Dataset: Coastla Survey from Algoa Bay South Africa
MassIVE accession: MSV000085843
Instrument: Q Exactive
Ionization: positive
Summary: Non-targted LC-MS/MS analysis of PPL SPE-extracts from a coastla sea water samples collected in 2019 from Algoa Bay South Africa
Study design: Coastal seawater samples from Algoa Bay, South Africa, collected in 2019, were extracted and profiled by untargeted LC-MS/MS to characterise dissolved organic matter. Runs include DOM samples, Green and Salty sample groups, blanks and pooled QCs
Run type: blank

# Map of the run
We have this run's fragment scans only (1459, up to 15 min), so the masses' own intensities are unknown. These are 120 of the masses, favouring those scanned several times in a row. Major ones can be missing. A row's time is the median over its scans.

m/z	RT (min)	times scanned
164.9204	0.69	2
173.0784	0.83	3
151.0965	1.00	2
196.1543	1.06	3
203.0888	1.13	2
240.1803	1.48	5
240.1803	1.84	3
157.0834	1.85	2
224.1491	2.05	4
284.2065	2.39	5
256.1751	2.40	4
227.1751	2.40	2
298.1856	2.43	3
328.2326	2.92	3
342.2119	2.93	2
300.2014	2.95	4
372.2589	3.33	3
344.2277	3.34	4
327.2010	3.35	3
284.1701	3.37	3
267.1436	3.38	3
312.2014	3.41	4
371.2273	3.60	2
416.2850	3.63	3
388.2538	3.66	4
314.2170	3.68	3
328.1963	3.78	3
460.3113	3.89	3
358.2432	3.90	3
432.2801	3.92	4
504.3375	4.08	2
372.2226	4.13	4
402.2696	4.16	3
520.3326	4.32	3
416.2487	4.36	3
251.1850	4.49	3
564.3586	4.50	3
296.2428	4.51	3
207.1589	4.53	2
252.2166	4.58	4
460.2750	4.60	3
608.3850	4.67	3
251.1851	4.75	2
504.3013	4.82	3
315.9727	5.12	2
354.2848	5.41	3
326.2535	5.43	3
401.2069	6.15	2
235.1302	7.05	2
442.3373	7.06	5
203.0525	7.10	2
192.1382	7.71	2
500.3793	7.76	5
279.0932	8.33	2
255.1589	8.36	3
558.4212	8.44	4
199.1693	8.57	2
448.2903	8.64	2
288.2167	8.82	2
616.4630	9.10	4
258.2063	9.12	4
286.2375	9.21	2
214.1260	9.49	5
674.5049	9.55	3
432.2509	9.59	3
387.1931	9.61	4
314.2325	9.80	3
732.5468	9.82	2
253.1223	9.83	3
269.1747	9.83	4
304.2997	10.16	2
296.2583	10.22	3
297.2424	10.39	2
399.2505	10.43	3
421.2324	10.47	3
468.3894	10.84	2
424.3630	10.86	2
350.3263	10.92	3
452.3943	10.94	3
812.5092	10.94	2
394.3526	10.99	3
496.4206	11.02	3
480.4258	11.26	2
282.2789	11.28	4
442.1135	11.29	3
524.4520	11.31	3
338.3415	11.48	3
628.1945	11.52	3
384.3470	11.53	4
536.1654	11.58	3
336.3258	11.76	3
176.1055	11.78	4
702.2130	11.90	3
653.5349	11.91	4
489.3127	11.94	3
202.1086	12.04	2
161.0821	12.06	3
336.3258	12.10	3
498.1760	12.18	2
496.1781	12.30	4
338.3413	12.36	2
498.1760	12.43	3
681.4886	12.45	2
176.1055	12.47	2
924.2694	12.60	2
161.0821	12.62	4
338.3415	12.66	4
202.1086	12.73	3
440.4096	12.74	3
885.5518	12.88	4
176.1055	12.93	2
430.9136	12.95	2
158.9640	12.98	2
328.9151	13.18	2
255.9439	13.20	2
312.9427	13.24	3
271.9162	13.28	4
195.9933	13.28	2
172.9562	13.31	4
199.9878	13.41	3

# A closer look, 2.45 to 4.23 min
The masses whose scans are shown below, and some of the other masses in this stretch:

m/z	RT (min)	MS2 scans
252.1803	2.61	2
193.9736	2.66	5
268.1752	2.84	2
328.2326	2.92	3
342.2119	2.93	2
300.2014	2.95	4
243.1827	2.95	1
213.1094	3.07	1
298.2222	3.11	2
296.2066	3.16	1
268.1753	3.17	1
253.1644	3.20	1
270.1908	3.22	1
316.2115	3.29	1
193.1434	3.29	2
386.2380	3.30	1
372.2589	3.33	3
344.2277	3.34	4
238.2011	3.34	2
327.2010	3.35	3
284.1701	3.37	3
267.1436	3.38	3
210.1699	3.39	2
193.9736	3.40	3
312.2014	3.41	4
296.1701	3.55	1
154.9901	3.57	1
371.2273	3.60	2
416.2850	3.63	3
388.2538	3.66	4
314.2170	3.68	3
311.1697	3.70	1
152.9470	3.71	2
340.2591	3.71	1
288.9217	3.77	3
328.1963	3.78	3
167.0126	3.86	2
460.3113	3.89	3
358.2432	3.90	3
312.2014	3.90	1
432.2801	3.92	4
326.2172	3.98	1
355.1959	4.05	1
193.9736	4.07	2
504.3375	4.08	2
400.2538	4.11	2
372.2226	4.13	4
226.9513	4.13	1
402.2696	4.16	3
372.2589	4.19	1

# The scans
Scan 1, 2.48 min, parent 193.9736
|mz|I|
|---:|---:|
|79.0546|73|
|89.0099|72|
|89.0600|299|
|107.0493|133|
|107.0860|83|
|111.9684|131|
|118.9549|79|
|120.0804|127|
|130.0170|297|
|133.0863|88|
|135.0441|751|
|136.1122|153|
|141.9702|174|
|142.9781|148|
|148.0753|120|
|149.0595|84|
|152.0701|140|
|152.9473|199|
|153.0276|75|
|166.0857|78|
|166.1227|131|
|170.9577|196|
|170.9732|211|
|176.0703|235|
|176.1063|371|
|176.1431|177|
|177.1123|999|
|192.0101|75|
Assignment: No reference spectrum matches. No formula scored well.

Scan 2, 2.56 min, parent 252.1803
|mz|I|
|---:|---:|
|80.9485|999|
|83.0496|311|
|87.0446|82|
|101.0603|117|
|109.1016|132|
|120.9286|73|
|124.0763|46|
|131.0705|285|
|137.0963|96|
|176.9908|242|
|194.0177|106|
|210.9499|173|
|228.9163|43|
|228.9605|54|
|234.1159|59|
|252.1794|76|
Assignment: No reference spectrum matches. No formula scored well. Fragments with one fitting formula: 109.1016 C8H13+.

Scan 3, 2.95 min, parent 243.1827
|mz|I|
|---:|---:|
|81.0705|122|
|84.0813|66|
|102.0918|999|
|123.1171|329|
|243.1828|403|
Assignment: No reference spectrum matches. No formula scored well. Fragments with one fitting formula: 123.1171 C9H15+, 102.0918 C5H12NO+, 84.0813 C5H10N+, 81.0705 C6H9+.

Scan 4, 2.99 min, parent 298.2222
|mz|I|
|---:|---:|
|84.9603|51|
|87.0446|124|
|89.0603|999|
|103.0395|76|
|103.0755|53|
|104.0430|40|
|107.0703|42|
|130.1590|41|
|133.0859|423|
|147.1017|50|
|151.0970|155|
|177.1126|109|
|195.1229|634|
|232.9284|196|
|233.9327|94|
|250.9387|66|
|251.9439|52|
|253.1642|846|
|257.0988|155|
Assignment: Tentative composition C13H32NO6+. Estimated probability 0.61.
Fragment ions:
- 87.0446 = C4H7O2+
- 89.0603 = C4H9O2+
- 103.0395 = C4H7O3+
- 103.0755 = C5H11O2+
- 107.0703 = C4H11O3+
- 133.0859 = C6H13O3+
- 147.1017 = C7H15O3+
- 151.0970 = C6H15O4+
- 195.1229 = C8H19O5+

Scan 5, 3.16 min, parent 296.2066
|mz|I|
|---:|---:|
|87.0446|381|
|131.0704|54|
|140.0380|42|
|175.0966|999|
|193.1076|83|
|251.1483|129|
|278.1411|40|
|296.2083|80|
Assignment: Tentative composition C13H30NO6+. This ion alone may not settle the call. Much of the strong signal is not assigned to this ion.

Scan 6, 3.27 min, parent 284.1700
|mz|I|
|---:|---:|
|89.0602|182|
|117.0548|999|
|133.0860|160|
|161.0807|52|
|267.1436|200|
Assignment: [M+NH4]+ of C11H22O7; best candidate, uncertain: COC(=O)COCCOCCOCCOCCO. Estimated probability 0.69. Class: Carboxylic acids and derivatives.
Structure candidates for C11H22O7 [M+NH4]+, most likely first:
- COC(=O)COCCOCCOCCOCCO: 69%
- other: 31%
Fragment ions:
- 89.0602 = C4H9O2+
- 117.0548 = C5H9O3+
- 133.0860 = C6H13O3+
- 267.1436 = C11H23O7+ (loss of NH3)

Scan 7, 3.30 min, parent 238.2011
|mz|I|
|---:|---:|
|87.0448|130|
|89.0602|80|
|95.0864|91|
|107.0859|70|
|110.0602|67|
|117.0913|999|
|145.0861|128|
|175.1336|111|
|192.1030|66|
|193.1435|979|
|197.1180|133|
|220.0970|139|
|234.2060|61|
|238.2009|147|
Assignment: Tentative composition C11H28NO4+. Estimated probability 0.67. Class: Organooxygen compounds.
Structure candidates for C11H24O4 [M+NH4]+, most likely first:
- 1-[1-(1-ethoxypropan-2-yloxy)propan-2-yloxy]propan-2-ol, CCOCC(C)OCC(C)OCC(C)O: 12%
- 3-[3-(3-ethoxypropoxy)propoxy]propan-1-ol, CCOCCCOCCCOCCCO: 5%
- other: 83%
Fragment ions:
- 87.0448 = C4H7O2+
- 89.0602 = C4H9O2+
- 95.0864 = C7H11+
- 107.0859 = C8H11+
- 117.0913 = C6H13O2+
- 175.1336 = C9H19O3+
- 193.1435 = C9H21O4+ (loss of C2H7N)
- 238.2009 = C11H28NO4+ (precursor)

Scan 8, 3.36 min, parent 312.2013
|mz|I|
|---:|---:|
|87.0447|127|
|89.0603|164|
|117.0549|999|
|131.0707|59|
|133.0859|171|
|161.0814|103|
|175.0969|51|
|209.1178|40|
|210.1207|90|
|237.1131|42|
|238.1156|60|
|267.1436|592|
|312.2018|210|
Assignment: Likely formula C13H26O7 ([M+NH4]+, ion C13H30NO7+). Estimated probability 0.90.
Structure candidates for C13H26O7 [M+NH4]+, most likely first:
- CCOCCOCCOCCOCCOCC(=O)OC: 8%
- CCOC(=O)CCOCCOCCOCCOCCO: 7%
- other: 85%
Fragment ions:
- 87.0447 = C4H7O2+
- 89.0603 = C4H9O2+
- 117.0549 = C5H9O3+
- 131.0707 = C6H11O3+
- 133.0859 = C6H13O3+
- 161.0814 = C7H13O4+
- 209.1178 = C12H17O3+
- 312.2018 = C13H30NO7+ (precursor)

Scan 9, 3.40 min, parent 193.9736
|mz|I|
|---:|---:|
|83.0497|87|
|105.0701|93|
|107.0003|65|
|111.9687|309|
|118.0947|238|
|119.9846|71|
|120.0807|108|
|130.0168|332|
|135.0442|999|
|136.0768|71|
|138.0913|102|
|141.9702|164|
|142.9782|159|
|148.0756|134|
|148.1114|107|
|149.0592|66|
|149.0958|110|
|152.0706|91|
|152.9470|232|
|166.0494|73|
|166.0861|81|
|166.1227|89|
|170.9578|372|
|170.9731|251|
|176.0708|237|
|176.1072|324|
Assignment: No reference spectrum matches. No formula scored well.

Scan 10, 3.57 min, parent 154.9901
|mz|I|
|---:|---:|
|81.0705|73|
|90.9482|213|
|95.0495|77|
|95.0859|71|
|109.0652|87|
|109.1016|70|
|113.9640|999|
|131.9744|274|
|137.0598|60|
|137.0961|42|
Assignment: Probably not a sample metabolite as such: iron adduct ion, FeC4H7N2O+. Estimated probability 0.92.

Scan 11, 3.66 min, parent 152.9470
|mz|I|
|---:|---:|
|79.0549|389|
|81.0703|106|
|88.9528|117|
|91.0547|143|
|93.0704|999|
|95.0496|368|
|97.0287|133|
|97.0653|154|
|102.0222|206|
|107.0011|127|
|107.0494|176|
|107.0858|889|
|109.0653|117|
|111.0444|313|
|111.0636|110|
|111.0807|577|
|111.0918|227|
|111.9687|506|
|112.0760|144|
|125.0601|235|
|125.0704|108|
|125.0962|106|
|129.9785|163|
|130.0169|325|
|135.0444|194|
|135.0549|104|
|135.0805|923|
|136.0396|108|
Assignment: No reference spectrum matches. No formula scored well.

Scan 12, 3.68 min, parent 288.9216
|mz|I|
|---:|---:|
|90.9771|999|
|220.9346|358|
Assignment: Reads as inorganic or metal-containing ion. This scan alone may not settle the call. Estimated probability 0.78.

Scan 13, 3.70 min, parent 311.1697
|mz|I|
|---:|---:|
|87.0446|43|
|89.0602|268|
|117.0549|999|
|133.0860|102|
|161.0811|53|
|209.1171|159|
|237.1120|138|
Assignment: [M+H]+ of C13H26O8; best candidate, uncertain: COC(=O)COCCOCCOCCOCCOCCO. Estimated probability 0.62. Class: Carboxylic acids and derivatives.
Structure candidates for C13H26O8 [M+H]+, most likely first:
- COC(=O)COCCOCCOCCOCCOCCO: 62%
- other: 38%
Fragment ions:
- 87.0446 = C4H7O2+
- 89.0602 = C4H9O2+
- 117.0549 = C5H9O3+
- 133.0860 = C6H13O3+
- 161.0811 = C7H13O4+
- 209.1171 = C12H17O3+

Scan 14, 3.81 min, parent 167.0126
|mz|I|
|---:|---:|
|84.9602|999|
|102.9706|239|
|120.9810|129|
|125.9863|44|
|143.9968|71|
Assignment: Reads as inorganic or metal-containing ion. Estimated probability 0.80.

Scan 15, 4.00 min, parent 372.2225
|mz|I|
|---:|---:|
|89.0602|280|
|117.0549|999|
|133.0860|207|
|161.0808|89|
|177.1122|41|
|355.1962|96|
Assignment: Likely COC(=O)COCCOCCOCCOCCOCCOCCO (C15H30O9, [M+NH4]+). Estimated probability 0.73. Class: Carboxylic acids and derivatives.
Structure candidates for C15H30O9 [M+NH4]+, most likely first:
- COC(=O)COCCOCCOCCOCCOCCOCCO: 73%
- O=C(O)CCOCCOCCOCCOCCOCCOCCO: 5%
- other: 22%
Fragment ions:
- 89.0602 = C4H9O2+ from *CCOCCO
- 117.0549 = C5H9O3+
- 133.0860 = C6H13O3+ from *CCOCCOCCO
- 161.0808 = C7H13O4+
- 177.1122 = C8H17O4+ from *CCOCCOCCOCCO
- 355.1962 = C15H31O9+ (loss of NH3)

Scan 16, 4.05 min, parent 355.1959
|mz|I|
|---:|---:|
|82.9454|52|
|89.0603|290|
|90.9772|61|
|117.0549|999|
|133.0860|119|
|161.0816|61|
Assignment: Appears at about the same time as scan 15, and together they fit one molecule, C15H30O9, as [M+NH4]+ there and [M+H]+ here. [M+H]+ of C15H30O9; best candidate, uncertain: COC(=O)COCCOCCOCCOCCOCCOCCO. Estimated probability 0.61. Class: Carboxylic acids and derivatives.
Structure candidates for C15H30O9 [M+H]+, most likely first:
- COC(=O)COCCOCCOCCOCCOCCOCCO: 61%
- other: 39%
Fragment ions:
- 89.0603 = C4H9O2+
- 117.0549 = C5H9O3+
- 133.0860 = C6H13O3+
- 161.0816 = C7H13O4+

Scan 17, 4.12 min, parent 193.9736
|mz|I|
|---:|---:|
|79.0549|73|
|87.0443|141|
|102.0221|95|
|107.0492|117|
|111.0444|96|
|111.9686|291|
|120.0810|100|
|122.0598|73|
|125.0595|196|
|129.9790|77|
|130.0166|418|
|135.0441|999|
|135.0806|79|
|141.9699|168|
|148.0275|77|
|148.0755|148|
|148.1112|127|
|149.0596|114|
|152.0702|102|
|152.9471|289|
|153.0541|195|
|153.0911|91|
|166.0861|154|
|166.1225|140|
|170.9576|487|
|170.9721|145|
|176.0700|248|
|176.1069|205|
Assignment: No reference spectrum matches. No formula scored well.

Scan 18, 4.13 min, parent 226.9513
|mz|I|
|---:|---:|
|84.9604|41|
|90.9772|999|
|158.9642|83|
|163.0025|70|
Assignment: Reads as salt cluster ion. Estimated probability 0.97.

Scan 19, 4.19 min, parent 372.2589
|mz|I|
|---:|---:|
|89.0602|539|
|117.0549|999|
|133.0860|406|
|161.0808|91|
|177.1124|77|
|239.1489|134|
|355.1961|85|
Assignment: Likely formula C16H34O8 ([M+NH4]+, ion C16H38NO8+). Estimated probability 0.89.
Fragment ions:
- 89.0602 = C4H9O2+
- 117.0549 = C5H9O3+
- 133.0860 = C6H13O3+
- 161.0808 = C7H13O4+
- 177.1124 = C8H17O4+
- 239.1489 = C10H23O6+

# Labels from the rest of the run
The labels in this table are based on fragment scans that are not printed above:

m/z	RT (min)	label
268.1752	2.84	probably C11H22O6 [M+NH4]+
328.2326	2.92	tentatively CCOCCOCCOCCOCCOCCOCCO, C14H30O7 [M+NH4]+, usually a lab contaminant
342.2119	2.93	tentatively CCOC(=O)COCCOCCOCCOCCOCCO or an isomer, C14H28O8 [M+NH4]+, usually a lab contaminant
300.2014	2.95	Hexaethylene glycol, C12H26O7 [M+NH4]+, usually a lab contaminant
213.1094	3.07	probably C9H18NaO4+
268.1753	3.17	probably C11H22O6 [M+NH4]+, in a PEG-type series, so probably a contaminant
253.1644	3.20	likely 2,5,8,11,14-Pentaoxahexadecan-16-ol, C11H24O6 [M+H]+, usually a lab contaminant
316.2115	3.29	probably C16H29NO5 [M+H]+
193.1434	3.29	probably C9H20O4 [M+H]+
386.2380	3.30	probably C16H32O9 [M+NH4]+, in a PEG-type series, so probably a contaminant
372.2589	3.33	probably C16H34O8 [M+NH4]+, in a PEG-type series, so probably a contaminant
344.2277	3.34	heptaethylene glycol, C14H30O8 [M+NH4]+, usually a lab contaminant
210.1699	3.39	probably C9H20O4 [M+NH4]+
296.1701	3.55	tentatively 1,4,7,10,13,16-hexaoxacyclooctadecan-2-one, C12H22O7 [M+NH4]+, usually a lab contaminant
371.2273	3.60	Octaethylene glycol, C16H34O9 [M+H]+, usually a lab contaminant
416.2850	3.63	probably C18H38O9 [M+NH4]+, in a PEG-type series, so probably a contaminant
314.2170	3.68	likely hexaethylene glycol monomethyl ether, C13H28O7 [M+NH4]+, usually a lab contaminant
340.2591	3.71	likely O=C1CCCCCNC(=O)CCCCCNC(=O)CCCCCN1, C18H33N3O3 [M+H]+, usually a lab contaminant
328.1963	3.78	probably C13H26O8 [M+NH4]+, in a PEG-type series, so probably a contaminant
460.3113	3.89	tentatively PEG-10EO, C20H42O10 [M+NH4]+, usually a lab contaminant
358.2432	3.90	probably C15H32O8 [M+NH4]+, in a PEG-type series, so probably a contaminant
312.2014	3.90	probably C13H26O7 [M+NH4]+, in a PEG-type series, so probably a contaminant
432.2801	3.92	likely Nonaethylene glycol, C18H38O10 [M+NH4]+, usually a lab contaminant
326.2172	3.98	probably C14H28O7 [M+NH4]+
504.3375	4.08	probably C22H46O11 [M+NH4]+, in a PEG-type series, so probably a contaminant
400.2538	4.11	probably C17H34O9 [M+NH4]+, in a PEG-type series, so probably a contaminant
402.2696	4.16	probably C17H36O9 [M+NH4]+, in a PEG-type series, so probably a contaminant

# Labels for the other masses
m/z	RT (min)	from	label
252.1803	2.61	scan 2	unknown
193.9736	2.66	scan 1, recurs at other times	unknown (perhaps background, or a peak's tail)
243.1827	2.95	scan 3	unknown
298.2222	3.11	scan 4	tentatively C13H32NO6+
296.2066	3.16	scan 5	tentatively C13H30NO6+ (the spectrum may be mixed)
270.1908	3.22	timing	probably [M+NH4]+ of the molecule that gives 253.1644 (likely 2,5,8,11,14-Pentaoxahexadecan-16-ol), usually a lab contaminant
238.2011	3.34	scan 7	tentatively C11H28NO4+
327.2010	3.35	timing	probably [M+H]+ of the molecule that gives 344.2277 (heptaethylene glycol), usually a lab contaminant
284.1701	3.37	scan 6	tentatively COC(=O)COCCOCCOCCOCCO, C11H22O7 [M+NH4]+, usually a lab contaminant
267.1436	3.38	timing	probably [M+H]+ of the molecule that gives 284.1701 (tentatively COC(=O)COCCOCCOCCOCCO), usually a lab contaminant
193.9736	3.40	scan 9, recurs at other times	unknown (perhaps background, or a peak's tail)
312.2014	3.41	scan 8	probably C13H26O7 [M+NH4]+, in a PEG-type series, so probably a contaminant
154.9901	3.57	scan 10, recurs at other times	probably an iron adduct ion (perhaps background, or a peak's tail)
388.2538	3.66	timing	probably [M+NH4]+ of the molecule that gives 371.2273 (Octaethylene glycol), usually a lab contaminant
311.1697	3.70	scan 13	tentatively COC(=O)COCCOCCOCCOCCOCCO, C13H26O8 [M+H]+, usually a lab contaminant
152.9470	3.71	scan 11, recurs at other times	unknown (perhaps background, or a peak's tail)
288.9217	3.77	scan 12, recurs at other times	probably an inorganic or metal-containing ion (perhaps background, or a peak's tail)
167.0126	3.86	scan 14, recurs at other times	probably an inorganic or metal-containing ion (perhaps background, or a peak's tail)
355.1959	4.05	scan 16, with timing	probably [M+H]+ of the molecule that gives 372.2226 (likely COC(=O)COCCOCCOCCOCCOCCOCCO), usually a lab contaminant
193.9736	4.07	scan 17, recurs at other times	unknown (perhaps background, or a peak's tail)
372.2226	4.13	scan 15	likely COC(=O)COCCOCCOCCOCCOCCOCCO, C15H30O9 [M+NH4]+, usually a lab contaminant
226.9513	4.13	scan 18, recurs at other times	probably a salt cluster ion (perhaps background, or a peak's tail)
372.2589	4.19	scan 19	probably C16H34O8 [M+NH4]+

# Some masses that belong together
- At 3.20 min, 2 masses probably come from one molecule, likely 2,5,8,11,14-Pentaoxahexadecan-16-ol (C11H24O6), usually a lab contaminant: 253.1644 [M+H]+ and 270.1908 [M+NH4]+.
- At 3.34 min, 2 masses probably come from one molecule, heptaethylene glycol (C14H30O8), usually a lab contaminant: 344.2277 [M+NH4]+ and 327.2010 [M+H]+.
- At 3.37 min, 2 masses probably come from one molecule, tentatively COC(=O)COCCOCCOCCOCCO (C11H22O7), usually a lab contaminant: 284.1701 [M+NH4]+ and 267.1436 [M+H]+.
- At 3.60 min, 2 masses probably come from one molecule, Octaethylene glycol (C16H34O9), usually a lab contaminant: 371.2273 [M+H]+ and 388.2538 [M+NH4]+.
- At 4.13 min, 2 masses probably come from one molecule, likely COC(=O)COCCOCCOCCOCCOCCOCCO (C15H30O9), usually a lab contaminant: 372.2226 [M+NH4]+ and 355.1959 [M+H]+.